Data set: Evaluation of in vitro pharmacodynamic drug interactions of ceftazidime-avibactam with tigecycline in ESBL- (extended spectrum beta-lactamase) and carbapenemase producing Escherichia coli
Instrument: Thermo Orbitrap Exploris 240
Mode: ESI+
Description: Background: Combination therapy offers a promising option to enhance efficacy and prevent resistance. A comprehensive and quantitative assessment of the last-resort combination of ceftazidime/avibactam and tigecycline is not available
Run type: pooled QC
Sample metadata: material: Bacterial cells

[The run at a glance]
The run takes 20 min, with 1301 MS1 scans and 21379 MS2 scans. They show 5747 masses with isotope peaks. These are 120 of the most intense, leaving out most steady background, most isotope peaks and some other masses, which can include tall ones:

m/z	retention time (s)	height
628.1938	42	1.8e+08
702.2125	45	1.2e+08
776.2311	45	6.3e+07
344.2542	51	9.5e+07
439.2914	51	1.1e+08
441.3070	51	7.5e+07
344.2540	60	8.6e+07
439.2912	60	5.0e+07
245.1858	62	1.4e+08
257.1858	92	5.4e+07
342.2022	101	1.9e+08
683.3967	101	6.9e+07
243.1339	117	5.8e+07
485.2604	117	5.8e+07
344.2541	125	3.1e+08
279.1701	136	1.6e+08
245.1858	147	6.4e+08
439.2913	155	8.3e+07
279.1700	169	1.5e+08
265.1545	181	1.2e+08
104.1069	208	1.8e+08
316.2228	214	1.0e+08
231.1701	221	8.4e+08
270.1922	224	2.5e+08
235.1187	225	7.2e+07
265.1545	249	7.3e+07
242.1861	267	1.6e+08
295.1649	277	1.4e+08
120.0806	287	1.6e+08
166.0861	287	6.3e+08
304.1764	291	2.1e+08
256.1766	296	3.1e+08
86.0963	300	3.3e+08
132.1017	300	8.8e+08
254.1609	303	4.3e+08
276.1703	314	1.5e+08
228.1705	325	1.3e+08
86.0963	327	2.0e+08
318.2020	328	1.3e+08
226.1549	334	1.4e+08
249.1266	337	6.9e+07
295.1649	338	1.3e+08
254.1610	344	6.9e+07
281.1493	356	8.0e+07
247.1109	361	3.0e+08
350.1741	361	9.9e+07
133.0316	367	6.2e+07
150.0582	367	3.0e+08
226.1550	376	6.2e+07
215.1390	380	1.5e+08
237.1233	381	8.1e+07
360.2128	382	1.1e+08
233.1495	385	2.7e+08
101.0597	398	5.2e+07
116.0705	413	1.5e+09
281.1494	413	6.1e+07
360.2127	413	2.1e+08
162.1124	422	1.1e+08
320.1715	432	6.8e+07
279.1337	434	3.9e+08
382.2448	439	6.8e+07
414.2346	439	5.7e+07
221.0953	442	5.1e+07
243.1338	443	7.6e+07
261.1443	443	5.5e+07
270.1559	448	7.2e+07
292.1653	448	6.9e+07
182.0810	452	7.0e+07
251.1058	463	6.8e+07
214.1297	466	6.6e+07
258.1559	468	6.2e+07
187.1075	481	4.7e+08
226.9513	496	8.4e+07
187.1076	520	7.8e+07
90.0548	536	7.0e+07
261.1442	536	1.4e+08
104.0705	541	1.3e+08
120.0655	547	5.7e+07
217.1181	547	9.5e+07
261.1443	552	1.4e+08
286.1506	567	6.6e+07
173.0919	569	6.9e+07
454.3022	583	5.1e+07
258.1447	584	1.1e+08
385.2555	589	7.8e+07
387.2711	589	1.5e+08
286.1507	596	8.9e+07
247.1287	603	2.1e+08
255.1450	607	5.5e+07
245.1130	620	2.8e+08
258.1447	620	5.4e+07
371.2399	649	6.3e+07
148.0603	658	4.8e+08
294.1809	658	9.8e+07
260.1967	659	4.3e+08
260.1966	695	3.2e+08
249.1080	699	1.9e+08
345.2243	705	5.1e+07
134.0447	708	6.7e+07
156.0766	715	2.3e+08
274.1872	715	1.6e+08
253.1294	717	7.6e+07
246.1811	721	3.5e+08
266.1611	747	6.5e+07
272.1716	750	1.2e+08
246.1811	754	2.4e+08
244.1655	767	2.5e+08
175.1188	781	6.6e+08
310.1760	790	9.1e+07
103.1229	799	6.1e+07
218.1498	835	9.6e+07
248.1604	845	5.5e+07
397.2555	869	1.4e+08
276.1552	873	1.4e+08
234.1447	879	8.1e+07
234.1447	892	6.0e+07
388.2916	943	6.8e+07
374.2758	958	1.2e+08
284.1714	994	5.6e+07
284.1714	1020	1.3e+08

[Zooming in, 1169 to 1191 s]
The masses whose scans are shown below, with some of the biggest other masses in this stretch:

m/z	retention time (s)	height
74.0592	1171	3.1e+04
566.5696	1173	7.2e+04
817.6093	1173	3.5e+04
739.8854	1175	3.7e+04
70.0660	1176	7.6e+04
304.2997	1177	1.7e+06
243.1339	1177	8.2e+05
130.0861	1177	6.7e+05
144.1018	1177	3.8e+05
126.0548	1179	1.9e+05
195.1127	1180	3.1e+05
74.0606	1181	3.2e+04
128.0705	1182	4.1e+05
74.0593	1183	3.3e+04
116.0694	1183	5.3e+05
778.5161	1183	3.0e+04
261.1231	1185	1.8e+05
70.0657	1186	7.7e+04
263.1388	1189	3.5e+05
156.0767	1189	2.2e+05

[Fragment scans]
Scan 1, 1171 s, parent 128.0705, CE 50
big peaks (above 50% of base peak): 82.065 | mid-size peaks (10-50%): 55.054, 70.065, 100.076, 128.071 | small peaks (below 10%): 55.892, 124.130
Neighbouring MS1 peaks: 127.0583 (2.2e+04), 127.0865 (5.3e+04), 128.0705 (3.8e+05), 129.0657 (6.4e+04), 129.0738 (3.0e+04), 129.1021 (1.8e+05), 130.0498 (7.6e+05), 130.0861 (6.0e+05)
Ion formula C6H10NO2+; adduct and structure open. (p = 0.99).
Ranked candidates for C6H9NO2 [M+H]+: 5,6,7,7a-tetrahydro-3H-pyrrolo[1,2-c][1,3]oxazol-1-one, O=C1OCN2CCCC12 21% | something else 79%
Peaks: m/z 55.054 C4H7+ loss of C2H3NO2 | m/z 70.065 C4H8N+ loss of C2H2O2 | m/z 82.065 C5H8N+ loss of CH2O2 | m/z 100.076 C5H10NO+ loss of CO | m/z 128.071 precursor

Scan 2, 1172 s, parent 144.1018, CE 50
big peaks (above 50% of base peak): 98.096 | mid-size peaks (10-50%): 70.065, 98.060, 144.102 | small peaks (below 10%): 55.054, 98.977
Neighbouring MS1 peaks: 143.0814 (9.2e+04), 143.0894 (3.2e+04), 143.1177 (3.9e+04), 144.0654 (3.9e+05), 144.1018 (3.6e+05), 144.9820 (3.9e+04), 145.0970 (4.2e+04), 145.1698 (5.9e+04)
Ion formula C7H14NO2+; adduct and structure open. (p = 1.00). Likely class: Carboxylic acids and derivatives.
Peaks: m/z 55.054 C4H7+ loss of C3H7NO2 | m/z 70.065 C4H8N+ loss of C3H6O2 | m/z 98.060 C5H8NO+ loss of C2H6O | m/z 98.096 C6H12N+ loss of CH2O2 | m/z 144.102 precursor

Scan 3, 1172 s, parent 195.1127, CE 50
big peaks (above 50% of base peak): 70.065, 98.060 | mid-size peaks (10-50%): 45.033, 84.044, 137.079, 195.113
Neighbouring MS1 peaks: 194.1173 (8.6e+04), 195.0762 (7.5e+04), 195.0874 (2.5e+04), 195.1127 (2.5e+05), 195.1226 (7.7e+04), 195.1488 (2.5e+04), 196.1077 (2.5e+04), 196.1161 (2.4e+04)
Ion formula C10H15N2O2+; adduct and structure open. (p = 0.99).
Peaks: m/z 45.033 C2H5O+ | m/z 70.065 C4H8N+ | m/z 84.044 C4H6NO+ | m/z 98.060 C5H8NO+ loss of C5H7NO | m/z 195.113 precursor

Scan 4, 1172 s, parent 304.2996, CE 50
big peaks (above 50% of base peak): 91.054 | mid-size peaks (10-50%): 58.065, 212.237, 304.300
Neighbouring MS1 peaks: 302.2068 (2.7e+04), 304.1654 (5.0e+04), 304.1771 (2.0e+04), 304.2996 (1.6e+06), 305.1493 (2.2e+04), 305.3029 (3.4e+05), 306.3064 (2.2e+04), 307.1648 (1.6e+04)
Benzododecinium, CCCCCCCCCCCC[N+](C)(C)Cc1ccccc1 or a close isomer (C21H38N, [M]+). (p = 0.97). Likely class: Benzene and substituted derivatives.
Peaks: m/z 58.065 C3H8N+ | m/z 91.054 C7H7+ | m/z 212.237 C14H30N+ loss of C7H8 | m/z 304.300 precursor

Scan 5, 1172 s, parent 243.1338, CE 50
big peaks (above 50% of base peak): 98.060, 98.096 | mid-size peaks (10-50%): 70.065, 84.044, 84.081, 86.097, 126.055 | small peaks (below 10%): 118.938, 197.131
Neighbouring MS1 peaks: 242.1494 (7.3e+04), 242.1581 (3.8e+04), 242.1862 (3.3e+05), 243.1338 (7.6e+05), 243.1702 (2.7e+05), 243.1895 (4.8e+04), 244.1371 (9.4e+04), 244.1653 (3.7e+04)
Ion formula C11H19N2O4+; adduct and structure open. (p = 0.99).
Peaks: m/z 70.065 C4H8N+ | m/z 84.044 C4H6NO+ | m/z 84.081 C5H10N+ | m/z 86.097 C5H12N+ | m/z 98.060 C5H8NO+ | m/z 98.096 C6H12N+ | m/z 126.055 C6H8NO2+

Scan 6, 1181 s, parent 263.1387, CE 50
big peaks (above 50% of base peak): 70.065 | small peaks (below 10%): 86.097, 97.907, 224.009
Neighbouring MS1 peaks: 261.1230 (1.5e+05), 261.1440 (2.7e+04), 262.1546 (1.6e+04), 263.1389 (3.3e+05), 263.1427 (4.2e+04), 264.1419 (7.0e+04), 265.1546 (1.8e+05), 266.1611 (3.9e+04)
Ion formula probably C14H19N2O3+. (p = 0.55).
Ranked candidates for C14H18N2O3 [M+H]+: Prolylyphenylalanine, O=C(O)C(Cc1ccccc1)NC(=O)C1CCCN1 29% | something else 71%
Peaks: m/z 70.065 C4H8N+ | m/z 86.097 C5H12N+

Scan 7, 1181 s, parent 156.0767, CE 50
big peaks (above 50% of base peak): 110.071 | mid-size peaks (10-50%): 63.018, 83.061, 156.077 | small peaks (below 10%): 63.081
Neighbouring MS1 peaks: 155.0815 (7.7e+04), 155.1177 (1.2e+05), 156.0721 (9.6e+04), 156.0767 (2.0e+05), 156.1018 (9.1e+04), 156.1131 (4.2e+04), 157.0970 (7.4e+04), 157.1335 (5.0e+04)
Ion C6H10N3O2+, likely [M+H]+ of C6H9N3O2; structure open. (p = 0.86) Likely class: Carboxylic acids and derivatives. The spectrum may be mixed.
Ranked candidates for C6H9N3O2 [M+H]+: histidine, NC(Cc1c[nH]cn1)C(=O)O 38% | something else 62%
Peaks: m/z 83.061 C4H7N2+ loss of C2H3NO2 | m/z 110.071 C5H8N3+ loss of CH2O2 | m/z 156.077 precursor

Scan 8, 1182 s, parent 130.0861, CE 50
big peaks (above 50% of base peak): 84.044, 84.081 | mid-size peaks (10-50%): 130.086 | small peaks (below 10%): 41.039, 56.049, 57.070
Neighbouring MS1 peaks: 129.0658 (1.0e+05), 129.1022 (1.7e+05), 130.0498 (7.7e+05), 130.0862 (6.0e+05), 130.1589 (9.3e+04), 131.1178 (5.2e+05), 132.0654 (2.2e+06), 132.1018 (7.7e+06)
[M+H]+ of C6H11NO2; best candidate, uncertain: Pipecolic acid, O=C(O)C1CCCCN1. (p = 0.70) Likely class: Carboxylic acids and derivatives. The spectrum may be mixed.
Ranked candidates for C6H11NO2 [M+H]+: Pipecolic acid, O=C(O)C1CCCCN1 70% | something else 30%
Peaks: m/z 41.039 C3H5+ loss of C3H7NO2 | m/z 56.049 C3H6N+ loss of C3H6O2 | m/z 84.044 C4H6NO+ loss of C2H6O | m/z 84.081 C5H10N+ loss of CH2O2 | m/z 130.086 precursor

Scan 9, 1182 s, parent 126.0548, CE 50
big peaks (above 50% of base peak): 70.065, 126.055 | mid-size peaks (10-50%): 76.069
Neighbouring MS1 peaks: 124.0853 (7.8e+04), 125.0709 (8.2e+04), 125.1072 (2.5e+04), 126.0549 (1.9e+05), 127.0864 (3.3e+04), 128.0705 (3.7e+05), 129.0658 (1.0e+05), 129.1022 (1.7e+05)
Ion formula C6H8NO2+; adduct and structure open. A better scan would help confirm this. (p = 0.97).
Ranked candidates for C6H7NO2 [M+H]+: N-Ethylmaleimide, CCN1C(=O)C=CC1=O 11% | something else 89%
Peaks: m/z 70.065 C4H8N+ loss of C2O2 | m/z 126.055 precursor

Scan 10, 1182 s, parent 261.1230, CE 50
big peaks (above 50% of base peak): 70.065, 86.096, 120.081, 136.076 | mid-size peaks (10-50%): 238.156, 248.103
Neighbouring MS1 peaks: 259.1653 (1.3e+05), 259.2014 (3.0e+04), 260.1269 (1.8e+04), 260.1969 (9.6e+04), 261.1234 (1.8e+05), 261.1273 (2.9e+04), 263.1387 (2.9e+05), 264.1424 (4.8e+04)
[M+H]+ of C14H16N2O3; probably cyclo(tyrosyl-prolyl), O=C1NC(Cc2ccc(O)cc2)C(=O)N2CCCC12 or a near isomer. (p = 0.88). Likely class: Carboxylic acids and derivatives.
Ranked candidates for C14H16N2O3 [M+H]+: cyclo(tyrosyl-prolyl), O=C1NC(Cc2ccc(O)cc2)C(=O)N2CCCC12 41% | O=C1NC2CCCN(C2=O)C1Cc1ccc(O)cc1 4% | something else 55%
Peaks: m/z 70.065 C4H8N+ | m/z 86.096 C5H12N+ | m/z 120.081 C8H10N+ | m/z 136.076 C8H10NO+

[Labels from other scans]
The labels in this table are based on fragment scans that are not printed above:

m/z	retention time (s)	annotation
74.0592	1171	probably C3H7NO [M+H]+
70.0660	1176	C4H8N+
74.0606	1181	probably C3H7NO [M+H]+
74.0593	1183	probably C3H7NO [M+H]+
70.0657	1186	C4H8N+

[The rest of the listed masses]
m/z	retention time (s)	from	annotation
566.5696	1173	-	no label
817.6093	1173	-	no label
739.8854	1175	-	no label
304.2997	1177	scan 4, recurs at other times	Benzododecinium or an isomer, C21H38N [M]+, usually a lab contaminant (perhaps background, or a peak's tail)
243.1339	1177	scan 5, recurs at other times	C11H19N2O4+ (perhaps background, or a peak's tail)
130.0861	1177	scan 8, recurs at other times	tentatively Pipecolic acid, C6H11NO2 [M+H]+ (the spectrum may be mixed) (perhaps background, or a peak's tail)
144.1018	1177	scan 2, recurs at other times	C7H14NO2+ (perhaps background, or a peak's tail)
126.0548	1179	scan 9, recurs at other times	probably C6H8NO2+ (perhaps background, or a peak's tail)
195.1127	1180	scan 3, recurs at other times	C10H15N2O2+ (perhaps background, or a peak's tail)
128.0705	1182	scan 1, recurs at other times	C6H10NO2+ (perhaps background, or a peak's tail)
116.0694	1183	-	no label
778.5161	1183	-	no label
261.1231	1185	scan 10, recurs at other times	likely cyclo(tyrosyl-prolyl) or an isomer, C14H16N2O3 [M+H]+ (perhaps background, or a peak's tail)
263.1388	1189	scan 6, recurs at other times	tentatively C14H19N2O3+ (perhaps background, or a peak's tail)
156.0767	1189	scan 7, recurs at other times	probably C6H9N3O2 [M+H]+ (the spectrum may be mixed) (perhaps background, or a peak's tail)